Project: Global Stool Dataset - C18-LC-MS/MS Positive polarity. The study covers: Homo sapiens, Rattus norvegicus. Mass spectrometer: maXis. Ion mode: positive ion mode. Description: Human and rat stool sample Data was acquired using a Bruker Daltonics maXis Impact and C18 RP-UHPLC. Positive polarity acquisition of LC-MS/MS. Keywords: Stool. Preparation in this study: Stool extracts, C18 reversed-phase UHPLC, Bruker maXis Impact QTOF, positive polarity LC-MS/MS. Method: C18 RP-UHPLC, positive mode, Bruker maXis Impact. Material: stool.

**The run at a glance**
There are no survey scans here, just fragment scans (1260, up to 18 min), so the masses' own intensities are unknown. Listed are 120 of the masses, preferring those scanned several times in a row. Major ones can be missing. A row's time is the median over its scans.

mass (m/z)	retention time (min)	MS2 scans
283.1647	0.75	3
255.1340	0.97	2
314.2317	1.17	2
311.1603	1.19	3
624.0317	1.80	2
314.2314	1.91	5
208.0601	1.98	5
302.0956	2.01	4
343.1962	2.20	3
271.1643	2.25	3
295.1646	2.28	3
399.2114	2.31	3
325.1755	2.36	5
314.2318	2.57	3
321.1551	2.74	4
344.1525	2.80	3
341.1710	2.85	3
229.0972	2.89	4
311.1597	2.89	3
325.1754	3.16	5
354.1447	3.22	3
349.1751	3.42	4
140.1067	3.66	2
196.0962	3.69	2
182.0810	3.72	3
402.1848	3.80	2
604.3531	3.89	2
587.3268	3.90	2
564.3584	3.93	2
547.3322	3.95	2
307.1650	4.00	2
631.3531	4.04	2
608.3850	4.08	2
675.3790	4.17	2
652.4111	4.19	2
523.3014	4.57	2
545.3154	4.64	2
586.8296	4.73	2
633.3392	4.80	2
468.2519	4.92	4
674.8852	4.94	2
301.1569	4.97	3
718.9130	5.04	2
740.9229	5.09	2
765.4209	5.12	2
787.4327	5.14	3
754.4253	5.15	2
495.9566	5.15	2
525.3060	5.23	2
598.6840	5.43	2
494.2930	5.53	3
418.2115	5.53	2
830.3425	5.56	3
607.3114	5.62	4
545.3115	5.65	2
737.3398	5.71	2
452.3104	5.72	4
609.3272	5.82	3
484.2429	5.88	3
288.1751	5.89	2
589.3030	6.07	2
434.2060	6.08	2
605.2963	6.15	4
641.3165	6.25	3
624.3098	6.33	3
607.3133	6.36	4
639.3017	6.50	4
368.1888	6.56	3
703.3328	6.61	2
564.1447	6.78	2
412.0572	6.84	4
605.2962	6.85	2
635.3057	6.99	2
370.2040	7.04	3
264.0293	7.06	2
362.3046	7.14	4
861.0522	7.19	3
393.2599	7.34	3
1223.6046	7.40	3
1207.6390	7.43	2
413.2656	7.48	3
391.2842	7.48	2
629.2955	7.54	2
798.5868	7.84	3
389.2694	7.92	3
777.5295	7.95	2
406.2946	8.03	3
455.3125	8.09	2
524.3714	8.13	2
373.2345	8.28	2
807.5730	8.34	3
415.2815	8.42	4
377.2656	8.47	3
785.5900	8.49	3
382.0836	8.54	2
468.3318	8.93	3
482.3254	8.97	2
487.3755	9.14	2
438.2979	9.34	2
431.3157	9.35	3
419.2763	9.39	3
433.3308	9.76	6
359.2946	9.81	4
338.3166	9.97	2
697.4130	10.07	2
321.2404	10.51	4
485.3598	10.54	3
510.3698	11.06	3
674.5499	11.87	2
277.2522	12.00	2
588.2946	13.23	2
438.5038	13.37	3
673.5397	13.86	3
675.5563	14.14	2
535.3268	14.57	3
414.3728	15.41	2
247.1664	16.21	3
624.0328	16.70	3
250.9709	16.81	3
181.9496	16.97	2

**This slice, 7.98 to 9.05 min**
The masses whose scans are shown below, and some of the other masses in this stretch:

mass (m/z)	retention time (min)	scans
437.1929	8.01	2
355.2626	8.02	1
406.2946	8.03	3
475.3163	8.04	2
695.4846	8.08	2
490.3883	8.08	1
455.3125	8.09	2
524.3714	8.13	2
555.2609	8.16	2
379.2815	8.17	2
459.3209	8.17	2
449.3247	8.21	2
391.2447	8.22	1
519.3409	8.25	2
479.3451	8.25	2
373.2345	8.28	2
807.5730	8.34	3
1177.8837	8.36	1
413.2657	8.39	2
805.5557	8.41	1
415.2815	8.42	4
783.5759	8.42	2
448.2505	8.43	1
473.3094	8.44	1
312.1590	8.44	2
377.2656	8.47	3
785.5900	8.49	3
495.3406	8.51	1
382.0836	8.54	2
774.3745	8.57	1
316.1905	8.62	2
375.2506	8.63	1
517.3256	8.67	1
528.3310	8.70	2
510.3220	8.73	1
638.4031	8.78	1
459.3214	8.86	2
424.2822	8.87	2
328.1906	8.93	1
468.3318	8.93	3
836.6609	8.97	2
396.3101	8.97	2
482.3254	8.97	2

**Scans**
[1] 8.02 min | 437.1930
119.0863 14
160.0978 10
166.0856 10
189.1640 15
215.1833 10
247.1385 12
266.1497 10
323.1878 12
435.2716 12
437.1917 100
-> Best ion formula, uncertain: C24H30NaO6+. This scan alone may not settle the call.

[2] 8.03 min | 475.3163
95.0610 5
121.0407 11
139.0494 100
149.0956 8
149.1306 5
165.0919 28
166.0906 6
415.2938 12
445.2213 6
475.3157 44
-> Best ion formula, uncertain: C27H43N2O5+.
Peak formulas, by exact mass: 475.3157 C27H43N2O5+ (precursor); 415.2938 C25H39N2O3+ (C2H4O2 lost); 149.0956 C10H13O+; 139.0494 C6H7N2O2+; 95.0610 C5H7N2+

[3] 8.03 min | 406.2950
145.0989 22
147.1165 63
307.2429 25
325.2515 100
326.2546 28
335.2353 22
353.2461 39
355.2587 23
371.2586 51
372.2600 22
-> Likely formula C24H36O4 ([M+NH4]+, ion C24H40NO4+). Class: Steroids and steroid derivatives. This scan alone may not settle the call.
Chance of each structure: 3,12-Diketocholanic acid, CC(CCC(=O)O)C1CCC2C3CCC4CC(=O)CCC4(C)C3CC(=O)C12C as [M+NH4]+: 0.40; CC(CCC(N)=O)C1CCC2C3C(O)CC4CC(O)CCC4(C)C3CC(=O)C12C as [M+H]+: 0.03; 7,12-Dioxo-5beta-cholan-24-oic acid, CC(CCC(=O)O)C1CCC2C3C(=O)CC4CCCCC4(C)C3CC(=O)C12C as [M+NH4]+: 0.03; something else: 0.54
Peak formulas, by exact mass: 371.2586 C24H35O3+ (H2O + NH3 lost); 353.2461 C24H33O2+ (2 H2O + NH3 lost); 335.2353 C24H31O+; 325.2515 C23H33O+; 147.1165 C11H15+

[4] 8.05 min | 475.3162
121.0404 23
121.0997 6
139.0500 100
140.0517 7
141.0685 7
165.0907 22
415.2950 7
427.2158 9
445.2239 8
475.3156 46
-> Best ion formula, uncertain: C27H43N2O5+.
Peak formulas, by exact mass: 475.3156 C27H43N2O5+ (precursor); 415.2950 C25H39N2O3+ (C2H4O2 lost); 165.0907 C10H13O2+; 139.0500 C6H7N2O2+

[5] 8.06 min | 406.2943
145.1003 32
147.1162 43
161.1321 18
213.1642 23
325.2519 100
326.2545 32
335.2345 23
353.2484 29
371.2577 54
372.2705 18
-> Likely formula C24H36O4 ([M+NH4]+, ion C24H40NO4+). Class: Steroids and steroid derivatives.
Chance of each structure: 3,12-Diketocholanic acid, CC(CCC(=O)O)C1CCC2C3CCC4CC(=O)CCC4(C)C3CC(=O)C12C as [M+NH4]+: 0.49; CC(CCC(N)=O)C1CCC2C3C(O)CC4CC(O)CCC4(C)C3CC(=O)C12C as [M+H]+: 0.04; 7,12-Dioxo-5beta-cholan-24-oic acid, CC(CCC(=O)O)C1CCC2C3C(=O)CC4CCCCC4(C)C3CC(=O)C12C as [M+NH4]+: 0.03; something else: 0.44
Peak formulas, by exact mass: 371.2577 C24H35O3+ (H2O + NH3 lost); 325.2519 C23H33O+; 213.1642 C16H21+; 161.1321 C12H17+; 147.1162 C11H15+; 145.1003 C11H13+

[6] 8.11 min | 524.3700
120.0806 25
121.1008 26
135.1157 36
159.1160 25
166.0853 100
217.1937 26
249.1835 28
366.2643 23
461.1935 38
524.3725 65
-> Small ions: 159.1160 C12H15+, 121.1008 C9H13+, 120.0806 C8H10N+. Commonly read as 120.0806 (phenylalanine immonium), though other structures fit.

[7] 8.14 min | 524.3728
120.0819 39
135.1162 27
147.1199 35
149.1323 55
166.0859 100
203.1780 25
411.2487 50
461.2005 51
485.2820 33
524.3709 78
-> Best ion formula, uncertain: C33H50NO4+. Some main peaks are unassigned, so the spectrum may be mixed.

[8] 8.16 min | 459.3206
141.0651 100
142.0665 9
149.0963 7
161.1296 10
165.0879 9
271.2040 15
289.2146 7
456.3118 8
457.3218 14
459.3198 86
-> Best ion formula, uncertain: C27H43N2O4+.
Peak formulas, by exact mass: 459.3198 C27H43N2O4+ (precursor); 289.2146 C19H29O2+; 271.2040 C19H27O+; 149.0963 C10H13O+; 141.0651 C6H9N2O2+

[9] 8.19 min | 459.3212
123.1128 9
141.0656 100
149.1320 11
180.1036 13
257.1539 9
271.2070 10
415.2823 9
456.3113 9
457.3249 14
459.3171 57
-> Small ions: 149.1320 C11H17+, 141.0656 C6H9N2O2+.

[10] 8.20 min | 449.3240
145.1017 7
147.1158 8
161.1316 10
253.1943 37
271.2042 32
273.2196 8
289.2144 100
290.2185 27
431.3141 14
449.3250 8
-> Likely formula C27H44O5 ([M+H]+, ion C27H45O5+). Class: Steroids and steroid derivatives.
Peak formulas, by exact mass: 449.3250 C27H45O5+ (precursor); 431.3141 C27H43O4+ (H2O lost); 289.2144 C19H29O2+; 273.2196 C19H29O+; 271.2042 C19H27O+; 161.1316 C12H17+; 147.1158 C11H15+; 145.1017 C11H13+

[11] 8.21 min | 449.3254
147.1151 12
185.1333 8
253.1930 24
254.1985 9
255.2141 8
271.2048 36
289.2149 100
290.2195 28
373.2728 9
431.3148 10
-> Likely formula C27H44O5 ([M+H]+, ion C27H45O5+). This scan alone may not settle the call.
Peak formulas, by exact mass: 431.3148 C27H43O4+ (H2O lost); 373.2728 C24H37O3+ (C3H8O2 lost); 289.2149 C19H29O2+; 271.2048 C19H27O+

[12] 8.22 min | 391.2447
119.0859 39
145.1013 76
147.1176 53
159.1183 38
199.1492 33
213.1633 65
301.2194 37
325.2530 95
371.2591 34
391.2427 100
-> Best ion formula, uncertain: C21H36NaO5+.

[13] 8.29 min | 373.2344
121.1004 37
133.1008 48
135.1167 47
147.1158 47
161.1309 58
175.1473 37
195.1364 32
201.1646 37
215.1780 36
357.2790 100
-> Likely formula C21H34O4 ([M+Na]+, ion C21H34NaO4+).
Chance of each structure for C21H34O4 [M+Na]+: Tetrahydrocorticosterone, CC12CC(O)C3C(CCC4CC(O)CCC43C)C1CCC2C(=O)CO: 0.38; 3,16,17-trihydroxy-17-acetyl-androstane, CC(=O)C1(O)C(O)CC2C3CCC4CC(O)CCC4(C)C3CCC21C: 0.07; COC(=O)C1CC(O)C2C3CCC4CC(O)CCC4(C)C3CCC12C: 0.06; COC(=O)C1CCC2C3CCC4CC(O)CCC4(C)C3CC(O)C12C: 0.05; something else: 0.44
Peak formulas, by exact mass: 215.1780 C16H23+; 175.1473 C13H19+; 147.1158 C11H15+; 135.1167 C10H15+; 133.1008 C10H13+; 121.1004 C9H13+

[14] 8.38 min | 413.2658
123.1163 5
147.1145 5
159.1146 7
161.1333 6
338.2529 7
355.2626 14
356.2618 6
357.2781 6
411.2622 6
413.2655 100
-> The ion is C24H38NaO4+. Class: Steroids and steroid derivatives. May be an in-source fragment.
Peak formulas, by exact mass: 355.2626 C24H35O2+; 123.1163 C9H15+

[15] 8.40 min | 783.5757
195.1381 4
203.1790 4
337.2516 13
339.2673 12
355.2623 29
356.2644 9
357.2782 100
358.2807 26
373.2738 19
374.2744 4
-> [M+H]+ of C48H78O8; a weak lead is CC(CCC(=O)O)C1CCC2C3C(O)CC4CC(OC(=O)CCC(C)C5CCC6C7C(O)CC8CC(O)CCC8(C)C7CC(O)C56C)CCC4(C)C3CCC12C or something close to it.
Chance of each structure for C48H78O8 [M+H]+: CC(CCC(=O)O)C1CCC2C3C(O)CC4CC(OC(=O)CCC(C)C5CCC6C7C(O)CC8CC(O)CCC8(C)C7CC(O)C56C)CCC4(C)C3CCC12C: 0.21; CC(CCC(=O)OC1CCC2(C)C(C1)CC(O)C1C2CC(O)C2(C)C(C(C)CCC(=O)O)CCC12)C1CCC2C3CCC4CC(O)CCC4(C)C3CC(O)C12C: 0.10; CC(CCC(=O)OC1CCC2(C)C(C1)CC(O)C1C2CC(O)C2(C)C(C(C)CCC(=O)O)CCC12)C1CCC2C3C(O)CC4CC(O)CCC4(C)C3CCC12C: 0.07; something else: 0.62
Peak formulas, by exact mass: 373.2738 C24H37O3+; 357.2782 C24H37O2+; 355.2623 C24H35O2+; 339.2673 C24H35O+; 337.2516 C24H33O+

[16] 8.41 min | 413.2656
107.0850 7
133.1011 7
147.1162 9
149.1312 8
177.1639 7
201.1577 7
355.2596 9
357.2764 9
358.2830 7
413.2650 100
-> Likely formula C24H38O4 ([M+Na]+, ion C24H38NaO4+).

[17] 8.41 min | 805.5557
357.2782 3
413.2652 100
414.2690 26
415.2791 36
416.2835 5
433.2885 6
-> Comes out with scan 15, and together they fit one molecule, C48H78O8, as [M+H]+ there and [M+Na]+ here. [M+Na]+ of C48H78O8; a weak lead is CC(CCC(=O)O)C1CCC2C3C(O)CC4CC(OC(=O)CCC(C)C5CCC6C7C(O)CC8CC(O)CCC8(C)C7CC(O)C56C)CCC4(C)C3CCC12C or something close to it. Another ion of the same compound would help confirm this.
Peak formulas, by exact mass: 433.2885 C33H37+; 415.2791 C24H40NaO4+; 413.2652 C24H38NaO4+

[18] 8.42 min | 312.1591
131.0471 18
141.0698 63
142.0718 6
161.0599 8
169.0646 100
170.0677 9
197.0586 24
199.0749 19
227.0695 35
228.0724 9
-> The ion is C19H22NO3+. Class: Benzodioxoles.
Peak formulas, by exact mass: 227.0695 C14H11O3+ (C5H11N lost); 199.0749 C13H11O2+; 197.0586 C13H9O2+; 169.0646 C12H9O+; 161.0599 C10H9O2+; 141.0698 C11H9+

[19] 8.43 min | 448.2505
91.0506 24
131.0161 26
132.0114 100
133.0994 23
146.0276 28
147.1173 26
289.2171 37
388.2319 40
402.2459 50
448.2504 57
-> No confident match or formula.

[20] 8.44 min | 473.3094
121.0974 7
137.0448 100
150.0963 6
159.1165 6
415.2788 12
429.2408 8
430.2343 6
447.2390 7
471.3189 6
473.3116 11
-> Small ions: 159.1165 C12H15+.

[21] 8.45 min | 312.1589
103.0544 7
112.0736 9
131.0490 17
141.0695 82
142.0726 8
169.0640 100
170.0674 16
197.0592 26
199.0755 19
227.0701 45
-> The ion is C19H22NO3+. Class: Benzodioxoles.
Peak formulas, by exact mass: 227.0701 C14H11O3+ (C5H11N lost); 199.0755 C13H11O2+; 197.0592 C13H9O2+; 169.0640 C12H9O+; 141.0695 C11H9+; 131.0490 C9H7O+; 103.0544 C8H7+

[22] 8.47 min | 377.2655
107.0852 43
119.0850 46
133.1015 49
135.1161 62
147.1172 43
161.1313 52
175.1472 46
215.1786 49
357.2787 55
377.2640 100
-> Small ions: 135.1161 C10H15+, 133.1015 C10H13+, 119.0850 C9H11+, 107.0852 C8H11+.

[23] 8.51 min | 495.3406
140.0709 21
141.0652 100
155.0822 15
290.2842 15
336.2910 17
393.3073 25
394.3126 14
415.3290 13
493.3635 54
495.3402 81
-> Small ions: 141.0652 C6H9N2O2+, 140.0709 C7H10NO2+.

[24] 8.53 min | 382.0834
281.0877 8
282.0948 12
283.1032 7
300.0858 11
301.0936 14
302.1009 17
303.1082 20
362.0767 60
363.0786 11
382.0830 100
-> [M+H]+, C17H14F3N3O2S, Cc1ccc(-c2cc(C(F)(F)F)nn2-c2ccc(S(N)(=O)=O)cc2)cc1, celecoxib [level 2]. (Organoheterocyclic compounds > Azoles).
Peak formulas, by exact mass: 382.0830 C17H15F3N3O2S+ (precursor); 362.0767 C17H14F2N3O2S+ (HF lost); 303.1082 C17H14F3N2+ (HNO2S lost); 302.1009 C17H13F3N2+•; 301.0936 C17H12F3N2+ (H3NO2S lost); 283.1032 C17H13F2N2+ (H2FNO2S lost); 282.0948 C17H12F2N2+•

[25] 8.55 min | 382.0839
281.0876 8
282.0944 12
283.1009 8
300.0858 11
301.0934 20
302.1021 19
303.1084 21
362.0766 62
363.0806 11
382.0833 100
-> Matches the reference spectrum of celecoxib. Formula C17H14F3N3O2S, ion [M+H]+, structure Cc1ccc(-c2cc(C(F)(F)F)nn2-c2ccc(S(N)(=O)=O)cc2)cc1. Belongs to Azoles.
Peak formulas, by exact mass: 382.0833 C17H15F3N3O2S+ (precursor); 362.0766 C17H14F2N3O2S+ (HF lost); 303.1084 C17H14F3N2+ (HNO2S lost); 302.1021 C17H13F3N2+•; 301.0934 C17H12F3N2+ (H3NO2S lost); 282.0944 C17H12F2N2+•; 281.0876 C17H11F2N2+

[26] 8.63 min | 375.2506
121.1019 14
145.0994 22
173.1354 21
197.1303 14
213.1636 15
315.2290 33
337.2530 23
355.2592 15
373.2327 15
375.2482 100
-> Best ion formula, uncertain: C21H36NaO4+.

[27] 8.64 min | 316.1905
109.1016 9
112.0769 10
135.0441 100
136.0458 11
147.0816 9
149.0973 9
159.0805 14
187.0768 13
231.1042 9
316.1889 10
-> The ion is C19H26NO3+.
Peak formulas, by exact mass: 316.1889 C19H26NO3+ (precursor); 159.0805 C11H11O+; 135.0441 C8H7O2+; 109.1016 C8H13+

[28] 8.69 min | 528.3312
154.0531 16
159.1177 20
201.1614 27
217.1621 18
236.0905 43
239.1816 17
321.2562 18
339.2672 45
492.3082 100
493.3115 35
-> Likely formula C31H45NO6 ([M+H]+, ion C31H46NO6+). Class: Steroids and steroid derivatives.
Chance of each structure for C31H45NO6 [M+H]+: CC(CCC(=O)Nc1ccc(O)c(C(=O)O)c1)C1CCC2C3CCC4CC(O)CCC4(C)C3CC(O)C12C (in silico): 0.18; CC(CCC(=O)Nc1ccc(O)c(C(=O)O)c1)C1CCC2C3C(O)CC4CC(O)CCC4(C)C3CCC12C: 0.06; something else: 0.76
Peak formulas, by exact mass: 492.3082 C31H42NO4+ (2 H2O lost); 339.2672 C24H35O+; 321.2562 C24H33+; 236.0905 C12H14NO4+

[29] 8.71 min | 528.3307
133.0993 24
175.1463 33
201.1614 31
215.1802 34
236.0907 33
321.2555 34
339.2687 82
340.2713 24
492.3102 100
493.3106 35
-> Likely formula C31H45NO6 ([M+H]+, ion C31H46NO6+).

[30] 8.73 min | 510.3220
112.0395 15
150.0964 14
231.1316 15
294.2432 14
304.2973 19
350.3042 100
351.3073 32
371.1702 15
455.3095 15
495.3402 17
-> Best ion formula, uncertain: C31H44NO5+. This scan alone may not settle the call.

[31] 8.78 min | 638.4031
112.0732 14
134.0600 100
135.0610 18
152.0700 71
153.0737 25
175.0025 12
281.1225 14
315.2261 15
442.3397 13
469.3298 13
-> Best ion formula, uncertain: C38H56NO7+. This scan alone may not settle the call.
Peak formulas, by exact mass: 469.3298 C30H45O4+; 152.0700 C8H10NO2+; 134.0600 C8H8NO+

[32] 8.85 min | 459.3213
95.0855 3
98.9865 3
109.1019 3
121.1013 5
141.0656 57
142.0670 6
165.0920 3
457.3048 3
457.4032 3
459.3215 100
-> Best ion formula, uncertain: C27H43N2O4+.
Peak formulas, by exact mass: 459.3215 C27H43N2O4+ (precursor); 141.0656 C6H9N2O2+; 121.1013 C9H13+; 109.1019 C8H13+; 95.0855 C7H11+

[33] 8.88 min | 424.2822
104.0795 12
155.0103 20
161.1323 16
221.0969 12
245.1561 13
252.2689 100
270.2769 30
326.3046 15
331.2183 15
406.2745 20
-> Best ion formula, uncertain: C20H43NO6P+. This scan alone may not settle the call.

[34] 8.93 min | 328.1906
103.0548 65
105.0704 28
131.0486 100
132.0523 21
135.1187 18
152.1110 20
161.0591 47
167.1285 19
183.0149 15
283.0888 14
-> The ion is C20H26NO3+.

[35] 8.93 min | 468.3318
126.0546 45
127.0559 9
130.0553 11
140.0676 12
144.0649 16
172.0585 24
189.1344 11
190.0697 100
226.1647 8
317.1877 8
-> The ion is C26H46NO6+.
Peak formulas, by exact mass: 190.0697 C7H12NO5+; 144.0649 C6H10NO3+; 126.0546 C6H8NO2+

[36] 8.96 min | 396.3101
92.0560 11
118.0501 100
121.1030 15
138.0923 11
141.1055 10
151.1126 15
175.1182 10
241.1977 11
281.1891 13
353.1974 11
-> Best ion formula, uncertain: C23H42NO4+.

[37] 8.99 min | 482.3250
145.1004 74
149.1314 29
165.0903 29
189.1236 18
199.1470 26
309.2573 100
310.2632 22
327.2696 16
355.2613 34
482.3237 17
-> Best ion formula, uncertain: C30H44NO4+. Class: Steroids and steroid derivatives. This scan alone may not settle the call.
Peak formulas, by exact mass: 482.3237 C30H44NO4+ (precursor); 355.2613 C24H35O2+; 309.2573 C23H33+; 199.1470 C15H19+; 165.0903 C10H13O2+; 149.1314 C11H17+; 145.1004 C11H13+

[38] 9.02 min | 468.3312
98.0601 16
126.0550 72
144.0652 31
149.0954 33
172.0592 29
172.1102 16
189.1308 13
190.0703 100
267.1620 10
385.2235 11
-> The ion is C26H46NO6+.
Peak formulas, by exact mass: 190.0703 C7H12NO5+; 172.0592 C7H10NO4+; 149.0954 C10H13O+; 144.0652 C6H10NO3+; 126.0550 C6H8NO2+; 98.0601 C5H8NO+

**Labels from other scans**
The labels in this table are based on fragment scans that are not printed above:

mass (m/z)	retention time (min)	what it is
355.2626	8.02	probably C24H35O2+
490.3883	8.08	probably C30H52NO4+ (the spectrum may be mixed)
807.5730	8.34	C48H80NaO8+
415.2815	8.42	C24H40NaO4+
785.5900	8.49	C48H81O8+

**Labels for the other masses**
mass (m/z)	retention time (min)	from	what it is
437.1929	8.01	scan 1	tentatively C24H30NaO6+
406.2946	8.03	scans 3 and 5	probably C24H36O4 [M+NH4]+
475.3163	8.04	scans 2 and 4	tentatively C27H43N2O5+
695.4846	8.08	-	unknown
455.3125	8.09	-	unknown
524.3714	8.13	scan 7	tentatively C33H50NO4+ (the spectrum may be mixed)
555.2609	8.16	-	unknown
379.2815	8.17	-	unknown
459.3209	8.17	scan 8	tentatively C27H43N2O4+
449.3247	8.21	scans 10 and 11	probably C27H44O5 [M+H]+
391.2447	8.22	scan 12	tentatively C21H36NaO5+
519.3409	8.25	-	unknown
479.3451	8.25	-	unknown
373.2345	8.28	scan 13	probably C21H34O4 [M+Na]+
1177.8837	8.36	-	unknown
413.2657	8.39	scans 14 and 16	probably C24H38O4 [M+Na]+
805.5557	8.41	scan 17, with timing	probably [M+Na]+ of the molecule that gives 783.5759 (C48H78O8)
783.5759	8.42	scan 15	tentatively CC(CCC(=O)O)C1CCC2C3C(O)CC4CC(OC(=O)CCC(C)C5CCC6C7C(O)CC8CC(O)CCC8(C)C7CC(O)C56C)CCC4(C)C3CCC12C or an isomer, C48H78O8 [M+H]+
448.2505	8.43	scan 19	unknown
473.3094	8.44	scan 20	unknown
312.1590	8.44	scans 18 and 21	C19H22NO3+
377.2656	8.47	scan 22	unknown
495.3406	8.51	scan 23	unknown
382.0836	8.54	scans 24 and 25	putatively celecoxib, C17H14F3N3O2S [M+H]+
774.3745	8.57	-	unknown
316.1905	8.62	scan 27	C19H26NO3+
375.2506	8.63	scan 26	tentatively C21H36NaO4+
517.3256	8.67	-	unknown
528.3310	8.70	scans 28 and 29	probably C31H45NO6 [M+H]+
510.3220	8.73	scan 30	tentatively C31H44NO5+
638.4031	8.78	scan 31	tentatively C38H56NO7+
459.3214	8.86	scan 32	tentatively C27H43N2O4+
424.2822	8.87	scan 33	tentatively C20H43NO6P+
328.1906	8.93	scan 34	probably C20H26NO3+
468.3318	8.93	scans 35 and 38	C26H46NO6+
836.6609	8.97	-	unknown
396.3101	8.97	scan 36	tentatively C23H42NO4+
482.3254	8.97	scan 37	tentatively C30H44NO4+

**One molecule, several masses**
- At 8.42 min, 2 masses probably come from one molecule, tentatively CC(CCC(=O)O)C1CCC2C3C(O)CC4CC(OC(=O)CCC(C)C5CCC6C7C(O)CC8CC(O)CCC8(C)C7CC(O)C56C)CCC4(C)C3CCC12C or an isomer (C48H78O8): 783.5759 [M+H]+ and 805.5557 [M+Na]+.